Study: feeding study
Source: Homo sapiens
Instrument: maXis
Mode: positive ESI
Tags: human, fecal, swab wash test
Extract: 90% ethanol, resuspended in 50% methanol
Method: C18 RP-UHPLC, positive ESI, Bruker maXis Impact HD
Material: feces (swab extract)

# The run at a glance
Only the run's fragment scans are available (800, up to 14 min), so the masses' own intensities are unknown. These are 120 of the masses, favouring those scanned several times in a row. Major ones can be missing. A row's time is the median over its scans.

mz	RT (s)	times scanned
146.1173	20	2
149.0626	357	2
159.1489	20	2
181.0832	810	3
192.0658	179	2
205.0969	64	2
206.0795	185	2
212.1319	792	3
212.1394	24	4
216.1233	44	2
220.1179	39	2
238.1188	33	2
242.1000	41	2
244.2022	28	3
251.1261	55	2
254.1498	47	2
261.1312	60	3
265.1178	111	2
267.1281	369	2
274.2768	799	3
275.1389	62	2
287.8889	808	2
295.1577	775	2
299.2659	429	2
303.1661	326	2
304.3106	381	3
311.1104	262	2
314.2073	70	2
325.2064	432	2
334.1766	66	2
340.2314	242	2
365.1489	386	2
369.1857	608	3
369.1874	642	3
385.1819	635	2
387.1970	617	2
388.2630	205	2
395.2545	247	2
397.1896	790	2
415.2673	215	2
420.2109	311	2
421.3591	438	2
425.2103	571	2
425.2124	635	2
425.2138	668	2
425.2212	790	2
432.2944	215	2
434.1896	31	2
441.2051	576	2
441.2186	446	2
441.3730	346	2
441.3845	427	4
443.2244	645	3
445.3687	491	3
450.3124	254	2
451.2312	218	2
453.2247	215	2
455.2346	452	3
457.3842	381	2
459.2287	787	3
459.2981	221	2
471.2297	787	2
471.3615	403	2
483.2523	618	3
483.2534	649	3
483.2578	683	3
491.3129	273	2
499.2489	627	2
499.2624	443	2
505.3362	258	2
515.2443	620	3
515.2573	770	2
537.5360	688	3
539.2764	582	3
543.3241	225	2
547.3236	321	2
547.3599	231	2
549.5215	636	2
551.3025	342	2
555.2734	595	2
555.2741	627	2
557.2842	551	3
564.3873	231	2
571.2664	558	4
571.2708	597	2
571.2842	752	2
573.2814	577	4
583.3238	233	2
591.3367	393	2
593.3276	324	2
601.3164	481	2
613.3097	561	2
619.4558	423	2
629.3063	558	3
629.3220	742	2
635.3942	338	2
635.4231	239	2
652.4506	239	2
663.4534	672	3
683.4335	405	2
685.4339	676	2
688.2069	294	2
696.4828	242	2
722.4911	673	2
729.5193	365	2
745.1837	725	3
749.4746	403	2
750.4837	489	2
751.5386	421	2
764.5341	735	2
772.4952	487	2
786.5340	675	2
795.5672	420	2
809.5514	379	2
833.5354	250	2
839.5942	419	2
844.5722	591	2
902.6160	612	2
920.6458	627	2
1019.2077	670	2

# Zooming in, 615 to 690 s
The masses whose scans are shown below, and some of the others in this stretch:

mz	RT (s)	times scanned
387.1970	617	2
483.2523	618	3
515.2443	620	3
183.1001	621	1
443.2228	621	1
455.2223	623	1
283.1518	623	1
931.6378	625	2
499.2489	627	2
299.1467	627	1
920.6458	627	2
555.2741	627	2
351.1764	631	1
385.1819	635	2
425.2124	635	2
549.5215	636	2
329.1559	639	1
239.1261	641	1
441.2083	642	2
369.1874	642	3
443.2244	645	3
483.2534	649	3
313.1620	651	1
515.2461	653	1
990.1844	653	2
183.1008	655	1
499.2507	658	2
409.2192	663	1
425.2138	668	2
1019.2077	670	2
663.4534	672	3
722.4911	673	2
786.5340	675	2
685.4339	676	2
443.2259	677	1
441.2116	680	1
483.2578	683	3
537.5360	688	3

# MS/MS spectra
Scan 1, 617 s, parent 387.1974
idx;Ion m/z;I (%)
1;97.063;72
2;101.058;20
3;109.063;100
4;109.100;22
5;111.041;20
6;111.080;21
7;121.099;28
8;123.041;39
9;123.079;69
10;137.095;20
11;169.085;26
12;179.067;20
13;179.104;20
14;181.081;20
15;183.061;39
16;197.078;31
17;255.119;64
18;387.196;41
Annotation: Candidate ion formulas, none certain: C14H31N2O10+ 0.12. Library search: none.

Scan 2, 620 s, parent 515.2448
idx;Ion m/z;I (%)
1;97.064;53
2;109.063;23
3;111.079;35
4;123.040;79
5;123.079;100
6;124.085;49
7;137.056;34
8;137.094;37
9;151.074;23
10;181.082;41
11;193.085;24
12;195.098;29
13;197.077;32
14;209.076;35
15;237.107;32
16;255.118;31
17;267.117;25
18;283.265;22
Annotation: Best ion formula, uncertain: C21H35N6O9+. This spectrum alone may not be enough to confirm it. (p = 0.67).
Peaks:
109.063 = C7H9O+
97.064 = C6H9O+

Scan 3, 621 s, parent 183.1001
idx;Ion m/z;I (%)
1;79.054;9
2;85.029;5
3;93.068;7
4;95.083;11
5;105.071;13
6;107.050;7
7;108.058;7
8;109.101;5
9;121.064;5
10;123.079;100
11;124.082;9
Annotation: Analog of Papyracillic acid A (C=C1C(C)C(C)(O)OC12OC(=O)C=C2OC); mass difference -43.9898, -CO2. (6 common, 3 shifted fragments) Ion C10H15O3+, neutral C10H14O3. The link is tentative.
Peaks:
121.064 = C8H9O+ (C2H6O2 lost)
107.050 = C7H7O+ (C3H8O2 lost)
105.071 = C8H9+ (C2H6O3 lost)
93.068 = C7H9+ (C3H6O3 lost)
85.029 = C4H5O2+ (C6H10O lost)
79.054 = C6H7+ (C4H8O3 lost)

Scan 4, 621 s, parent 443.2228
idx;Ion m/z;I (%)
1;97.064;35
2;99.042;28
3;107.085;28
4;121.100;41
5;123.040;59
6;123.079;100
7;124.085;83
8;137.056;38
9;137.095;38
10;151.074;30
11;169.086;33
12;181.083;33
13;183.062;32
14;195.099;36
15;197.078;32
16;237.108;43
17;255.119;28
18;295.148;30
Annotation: Best ion formula, uncertain: C20H36NaO9+. A better scan would help confirm this. (p = 0.72).
Peaks:
295.148 = C14H24NaO5+ (C6H12O4 lost)
237.108 = C11H18NaO4+
197.078 = C8H14NaO4+
195.099 = C9H16NaO3+
183.062 = C7H12NaO4+
181.083 = C8H14NaO3+
169.086 = C9H13O3+
137.056 = C6H10NaO2+
123.040 = C5H8NaO2+
107.085 = C8H11+
97.064 = C6H9O+

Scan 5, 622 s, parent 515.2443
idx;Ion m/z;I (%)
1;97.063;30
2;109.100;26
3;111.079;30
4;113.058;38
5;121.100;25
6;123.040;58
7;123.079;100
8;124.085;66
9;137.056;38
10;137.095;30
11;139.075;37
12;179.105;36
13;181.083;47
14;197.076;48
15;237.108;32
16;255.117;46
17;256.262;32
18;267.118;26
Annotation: Best ion formula, uncertain: C21H35N6O9+. This spectrum alone may not be enough to confirm it. (p = 0.54).
Peaks:
139.075 = C8H11O2+
137.095 = C9H13O+
124.085 = C6H10N3+
121.100 = C9H13+
109.100 = C8H13+
97.063 = C6H9O+

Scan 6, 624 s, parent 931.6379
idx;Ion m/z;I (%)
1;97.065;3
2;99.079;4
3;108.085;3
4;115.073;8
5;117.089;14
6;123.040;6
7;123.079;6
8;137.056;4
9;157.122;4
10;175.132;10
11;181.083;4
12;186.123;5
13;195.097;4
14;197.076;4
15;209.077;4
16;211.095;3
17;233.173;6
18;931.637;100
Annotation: No confident formula. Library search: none.

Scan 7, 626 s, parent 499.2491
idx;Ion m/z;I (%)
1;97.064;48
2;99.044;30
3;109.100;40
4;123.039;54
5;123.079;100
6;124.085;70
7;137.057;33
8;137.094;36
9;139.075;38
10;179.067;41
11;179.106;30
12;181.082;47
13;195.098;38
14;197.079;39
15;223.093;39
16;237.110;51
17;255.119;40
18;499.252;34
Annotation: Best ion formula, uncertain: C23H40NaO10+. (p = 0.56).
Peaks:
499.252 = precursor
195.098 = C9H16NaO3+
181.082 = C8H14NaO3+
179.106 = C11H15O2+
179.067 = C8H12NaO3+
139.075 = C8H11O2+
137.057 = C6H10NaO2+
99.044 = C5H7O2+
97.064 = C6H9O+

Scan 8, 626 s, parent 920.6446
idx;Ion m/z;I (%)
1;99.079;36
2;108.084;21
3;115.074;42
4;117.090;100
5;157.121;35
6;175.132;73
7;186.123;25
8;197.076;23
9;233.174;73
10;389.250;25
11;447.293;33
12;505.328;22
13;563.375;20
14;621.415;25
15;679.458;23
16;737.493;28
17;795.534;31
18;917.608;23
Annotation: No confident formula. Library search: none.

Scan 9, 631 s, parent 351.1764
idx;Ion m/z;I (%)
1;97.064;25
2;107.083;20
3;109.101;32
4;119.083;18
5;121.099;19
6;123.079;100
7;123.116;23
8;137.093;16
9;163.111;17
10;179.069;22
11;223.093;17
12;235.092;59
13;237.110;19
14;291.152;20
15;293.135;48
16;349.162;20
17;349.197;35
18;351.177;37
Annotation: Best ion formula, uncertain: C17H28NaO6+. (p = 0.72).
Peaks:
351.177 = precursor
235.092 = C11H16NaO4+ (C6H12O2 lost)
223.093 = C10H16NaO4+ (C7H12O2 lost)
163.111 = C11H15O+ (C6H13NaO5 lost)
137.093 = C7H14NaO+
123.116 = C9H15+
109.101 = C8H13+
97.064 = C6H9O+

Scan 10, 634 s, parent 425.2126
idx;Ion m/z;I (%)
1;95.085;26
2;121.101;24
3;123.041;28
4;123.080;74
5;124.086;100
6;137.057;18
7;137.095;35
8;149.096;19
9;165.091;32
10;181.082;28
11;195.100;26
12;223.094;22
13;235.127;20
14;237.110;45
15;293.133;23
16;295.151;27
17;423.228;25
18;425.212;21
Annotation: Best ion formula, uncertain: C20H34NaO8+. A better scan would help confirm this. (p = 0.71).
Peaks:
425.212 = precursor
293.133 = C14H22NaO5+ (C6H12O3 lost)
235.127 = C12H20NaO3+ (C8H14O5 lost)
181.082 = C8H14NaO3+
165.091 = C10H13O2+
149.096 = C10H13O+
137.057 = C6H10NaO2+
123.041 = C5H8NaO2+
121.101 = C9H13+
95.085 = C7H11+

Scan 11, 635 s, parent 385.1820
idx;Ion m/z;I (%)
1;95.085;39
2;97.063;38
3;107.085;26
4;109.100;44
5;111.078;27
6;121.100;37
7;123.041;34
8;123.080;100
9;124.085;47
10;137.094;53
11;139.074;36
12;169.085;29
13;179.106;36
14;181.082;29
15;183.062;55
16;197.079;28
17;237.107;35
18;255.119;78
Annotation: Candidate ion formulas, none certain: C17H30NaO8+ 0.10. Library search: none.

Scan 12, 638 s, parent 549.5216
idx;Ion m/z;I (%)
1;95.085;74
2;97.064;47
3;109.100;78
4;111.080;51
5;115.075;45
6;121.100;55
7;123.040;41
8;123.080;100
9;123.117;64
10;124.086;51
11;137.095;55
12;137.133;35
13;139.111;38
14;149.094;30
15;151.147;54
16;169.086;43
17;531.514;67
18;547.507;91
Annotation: Candidate ion formulas, none certain: C36H69O3+ 0.89. If C36H69O3+: assigned product ions: 531.514 C36H67O2+, 169.086 C9H13O3+, 151.147 C11H19+, 149.094 C10H13O+, 139.111 C9H15O+, 137.133 C10H17+, 137.095 C9H13O+, 123.117 C9H15+, 121.100 C9H13+, 115.075 C6H11O2+, 111.080 C7H11O+, 109.100 C8H13+, 97.064 C6H9O+, 95.085 C7H11+. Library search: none.

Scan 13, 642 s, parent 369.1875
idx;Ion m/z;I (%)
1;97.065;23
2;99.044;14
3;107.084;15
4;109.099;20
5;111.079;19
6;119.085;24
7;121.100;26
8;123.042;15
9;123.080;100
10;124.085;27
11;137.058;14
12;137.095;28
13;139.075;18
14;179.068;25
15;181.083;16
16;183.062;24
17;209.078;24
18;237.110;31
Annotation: C17H30NaO7+; most likely C17H30O7 as [M+Na]+. No structure assigned. A better scan would help confirm this. (p = 0.73).
Peaks:
237.110 = C11H18NaO4+ (C6H12O3 lost)
209.078 = C9H14NaO4+ (C8H16O3 lost)
183.062 = C7H12NaO4+ (C10H18O3 lost)
181.083 = C8H14NaO3+ (C9H16O4 lost)
139.075 = C8H11O2+
123.042 = C5H8NaO2+
119.085 = C9H11+
99.044 = C5H7O2+
97.065 = C6H9O+

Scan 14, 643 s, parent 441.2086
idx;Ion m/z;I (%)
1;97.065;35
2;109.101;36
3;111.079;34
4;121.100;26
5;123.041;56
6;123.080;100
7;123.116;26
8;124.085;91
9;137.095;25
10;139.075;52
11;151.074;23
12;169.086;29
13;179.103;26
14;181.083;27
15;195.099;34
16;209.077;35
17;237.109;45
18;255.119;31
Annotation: Best ion formula, uncertain: C22H33O9+. This spectrum alone may not be enough to confirm it. (p = 0.56).
Peaks:
255.119 = C13H19O5+ (C9H14O4 lost)
237.109 = C13H17O4+
195.099 = C11H15O3+
181.083 = C10H13O3+
169.086 = C9H13O3+
151.074 = C9H11O2+
139.075 = C8H11O2+
137.095 = C9H13O+
123.116 = C9H15+
121.100 = C9H13+
111.079 = C7H11O+
109.101 = C8H13+
97.065 = C6H9O+

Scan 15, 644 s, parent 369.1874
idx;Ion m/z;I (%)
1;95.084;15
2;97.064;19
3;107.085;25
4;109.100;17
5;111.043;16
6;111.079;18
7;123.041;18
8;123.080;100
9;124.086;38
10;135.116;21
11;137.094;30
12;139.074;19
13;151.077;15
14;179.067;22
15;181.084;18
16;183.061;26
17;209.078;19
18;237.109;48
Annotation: C17H30NaO7+; most likely C17H30O7 as [M+Na]+. No structure assigned. A better scan would help confirm this. (p = 0.74).
Peaks:
237.109 = C11H18NaO4+ (C6H12O3 lost)
209.078 = C9H14NaO4+ (C8H16O3 lost)
183.061 = C7H12NaO4+ (C10H18O3 lost)
179.067 = C8H12NaO3+ (C9H18O4 lost)
137.094 = C7H14NaO+
123.041 = C5H8NaO2+
111.043 = C6H7O2+
107.085 = C8H11+
97.064 = C6H9O+

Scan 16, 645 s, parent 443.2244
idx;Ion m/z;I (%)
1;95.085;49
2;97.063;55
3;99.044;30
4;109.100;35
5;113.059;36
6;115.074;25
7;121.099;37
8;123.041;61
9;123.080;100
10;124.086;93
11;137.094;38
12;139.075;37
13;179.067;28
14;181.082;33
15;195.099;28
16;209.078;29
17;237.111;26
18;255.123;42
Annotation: Best ion formula, uncertain: C20H36NaO9+. A better scan would help confirm this. (p = 0.70).
Peaks:
255.123 = C13H19O5+
209.078 = C9H14NaO4+
181.082 = C8H14NaO3+
179.067 = C8H12NaO3+
139.075 = C8H11O2+
123.041 = C5H8NaO2+
115.074 = C6H11O2+
113.059 = C6H9O2+
109.100 = C8H13+
99.044 = C5H7O2+
95.085 = C7H11+

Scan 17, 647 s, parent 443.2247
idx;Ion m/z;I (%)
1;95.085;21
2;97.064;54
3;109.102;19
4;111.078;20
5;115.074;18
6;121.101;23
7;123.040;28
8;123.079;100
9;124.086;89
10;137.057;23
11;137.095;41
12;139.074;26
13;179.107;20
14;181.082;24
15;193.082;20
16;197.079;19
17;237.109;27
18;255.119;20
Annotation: By mass alone: 109.102 C8H13+, 95.085 C7H11+. Candidate ion formulas, none certain: C20H36NaO9+ 0.15. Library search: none.

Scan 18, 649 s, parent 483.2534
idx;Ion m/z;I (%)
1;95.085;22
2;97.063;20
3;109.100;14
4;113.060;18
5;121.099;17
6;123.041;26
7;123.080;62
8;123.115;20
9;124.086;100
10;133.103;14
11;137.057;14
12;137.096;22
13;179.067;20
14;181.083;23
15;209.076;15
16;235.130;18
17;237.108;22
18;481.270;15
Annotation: No confident formula. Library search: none.

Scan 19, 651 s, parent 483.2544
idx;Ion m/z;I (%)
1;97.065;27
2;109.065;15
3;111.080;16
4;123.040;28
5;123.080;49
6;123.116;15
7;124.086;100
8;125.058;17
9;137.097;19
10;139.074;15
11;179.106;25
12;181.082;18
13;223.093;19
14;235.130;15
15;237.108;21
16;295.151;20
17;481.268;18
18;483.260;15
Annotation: By mass alone: 137.097 C9H13O+. Candidate ion formulas, none certain: C20H39N2O11+ 0.13. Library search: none.

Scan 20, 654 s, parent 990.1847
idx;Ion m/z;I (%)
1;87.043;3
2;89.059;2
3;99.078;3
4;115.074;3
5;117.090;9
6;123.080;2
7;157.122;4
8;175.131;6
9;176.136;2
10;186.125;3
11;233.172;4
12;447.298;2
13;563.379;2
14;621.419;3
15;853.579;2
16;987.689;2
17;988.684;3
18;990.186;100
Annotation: By mass alone: 89.059 C4H9O2+, 87.043 C4H7O2+. Often a marker: 89.059 (polyethylene glycol unit); isomers are possible. No confident formula. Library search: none.

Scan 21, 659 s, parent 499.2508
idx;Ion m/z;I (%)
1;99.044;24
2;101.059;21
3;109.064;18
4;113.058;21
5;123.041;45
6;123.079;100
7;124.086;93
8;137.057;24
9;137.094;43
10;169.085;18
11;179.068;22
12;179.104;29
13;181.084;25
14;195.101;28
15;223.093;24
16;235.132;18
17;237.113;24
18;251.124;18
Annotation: Best ion formula, uncertain: C23H40NaO10+. (p = 0.56).
Peaks:
251.124 = C12H20NaO4+
237.113 = C13H17O4+
223.093 = C10H16NaO4+
195.101 = C11H15O3+
179.104 = C9H16NaO2+
169.085 = C9H13O3+
137.057 = C6H10NaO2+
123.041 = C5H8NaO2+
109.064 = C7H9O+
101.059 = C5H9O2+
99.044 = C5H7O2+

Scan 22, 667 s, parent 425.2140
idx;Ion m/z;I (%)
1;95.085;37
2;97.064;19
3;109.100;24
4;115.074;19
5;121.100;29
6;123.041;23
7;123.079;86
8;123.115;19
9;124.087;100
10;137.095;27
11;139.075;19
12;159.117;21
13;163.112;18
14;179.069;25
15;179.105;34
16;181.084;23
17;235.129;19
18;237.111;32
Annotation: Best ion formula, uncertain: C20H34NaO8+. This spectrum alone may not be enough to confirm it. (p = 0.68).
Peaks:
235.129 = C12H20NaO3+ (C8H14O5 lost)
179.069 = C10H11O3+
163.112 = C11H15O+
159.117 = C12H15+
139.075 = C8H11O2+
123.041 = C5H8NaO2+
115.074 = C6H11O2+
97.064 = C6H9O+

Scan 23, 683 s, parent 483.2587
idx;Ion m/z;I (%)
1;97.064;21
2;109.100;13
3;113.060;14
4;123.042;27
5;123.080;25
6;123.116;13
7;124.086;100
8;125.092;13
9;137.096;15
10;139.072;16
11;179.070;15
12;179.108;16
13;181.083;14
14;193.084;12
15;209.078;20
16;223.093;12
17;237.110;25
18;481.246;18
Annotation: No confident formula. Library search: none.

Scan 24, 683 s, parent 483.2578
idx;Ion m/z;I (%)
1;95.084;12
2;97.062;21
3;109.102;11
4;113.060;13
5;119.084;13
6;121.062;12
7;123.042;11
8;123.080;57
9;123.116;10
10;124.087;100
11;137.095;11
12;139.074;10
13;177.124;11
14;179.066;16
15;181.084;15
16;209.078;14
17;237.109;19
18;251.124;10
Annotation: By mass alone: 109.102 C8H13+. No confident formula. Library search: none.

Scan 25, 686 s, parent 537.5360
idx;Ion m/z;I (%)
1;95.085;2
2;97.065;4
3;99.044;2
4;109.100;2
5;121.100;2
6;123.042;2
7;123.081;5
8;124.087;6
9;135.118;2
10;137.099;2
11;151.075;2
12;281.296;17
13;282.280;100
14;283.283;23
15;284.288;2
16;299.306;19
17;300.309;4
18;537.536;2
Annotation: [M+H]+ of C34H68N2O2; a weak lead is N-[2-(hexadecanoylamino)ethyl]hexadecanamide, CCCCCCCCCCCCCCCC(=O)NCCNC(=O)CCCCCCCCCCCCCCC or something close to it. (p = 0.65).
Peaks:
537.536 = precursor
299.306 = C18H39N2O+
282.280 = C18H36NO+
281.296 = C18H37N2+

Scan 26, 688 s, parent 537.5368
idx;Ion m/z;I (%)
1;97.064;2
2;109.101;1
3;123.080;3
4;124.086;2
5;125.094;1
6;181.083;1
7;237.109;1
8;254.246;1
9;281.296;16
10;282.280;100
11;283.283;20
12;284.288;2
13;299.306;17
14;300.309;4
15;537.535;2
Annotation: [M+H]+ of C34H68N2O2; a weak lead is N-[2-(hexadecanoylamino)ethyl]hexadecanamide, CCCCCCCCCCCCCCCC(=O)NCCNC(=O)CCCCCCCCCCCCCCC or something close to it. (p = 0.68). Likely class: Fatty Acyls.
Peaks:
537.535 = precursor
299.306 = C18H39N2O+
282.280 = C18H36NO+
281.296 = C18H37N2+

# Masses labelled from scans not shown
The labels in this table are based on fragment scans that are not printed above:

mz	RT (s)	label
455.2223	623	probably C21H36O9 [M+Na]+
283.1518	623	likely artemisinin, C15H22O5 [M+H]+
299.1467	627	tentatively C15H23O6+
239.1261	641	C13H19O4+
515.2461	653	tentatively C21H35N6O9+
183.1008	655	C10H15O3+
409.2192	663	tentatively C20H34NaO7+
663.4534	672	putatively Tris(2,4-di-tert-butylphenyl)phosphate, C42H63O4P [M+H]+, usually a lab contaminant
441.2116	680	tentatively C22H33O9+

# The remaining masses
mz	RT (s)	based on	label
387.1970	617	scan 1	unknown
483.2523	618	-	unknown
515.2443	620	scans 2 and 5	tentatively C21H35N6O9+
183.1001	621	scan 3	C10H15O3+
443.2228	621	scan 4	tentatively C20H36NaO9+
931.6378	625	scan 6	unknown
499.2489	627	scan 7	tentatively C23H40NaO10+
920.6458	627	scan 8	unknown
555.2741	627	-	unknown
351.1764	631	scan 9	tentatively C17H28NaO6+
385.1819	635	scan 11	unknown
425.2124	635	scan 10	tentatively C20H34NaO8+
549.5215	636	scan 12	unknown
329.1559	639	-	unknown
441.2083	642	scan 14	tentatively C22H33O9+
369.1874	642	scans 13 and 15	probably C17H30O7 [M+Na]+
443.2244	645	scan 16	tentatively C20H36NaO9+
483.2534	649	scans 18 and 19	unknown
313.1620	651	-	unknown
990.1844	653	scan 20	unknown
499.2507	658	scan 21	tentatively C23H40NaO10+
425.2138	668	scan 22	tentatively C20H34NaO8+
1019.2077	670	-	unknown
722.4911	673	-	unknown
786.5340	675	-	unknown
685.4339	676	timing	probably [M+Na]+ of the molecule that gives 663.4534 (putatively Tris(2,4-di-tert-butylphenyl)phosphate), usually a lab contaminant
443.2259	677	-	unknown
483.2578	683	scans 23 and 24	unknown
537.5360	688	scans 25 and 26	tentatively N-[2-(hexadecanoylamino)ethyl]hexadecanamide or an isomer, C34H68N2O2 [M+H]+, usually a lab contaminant

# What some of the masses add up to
- At 672 s, 2 masses probably come from one molecule, putatively Tris(2,4-di-tert-butylphenyl)phosphate (C42H63O4P), usually a lab contaminant: 663.4534 [M+H]+ and 685.4339 [M+Na]+.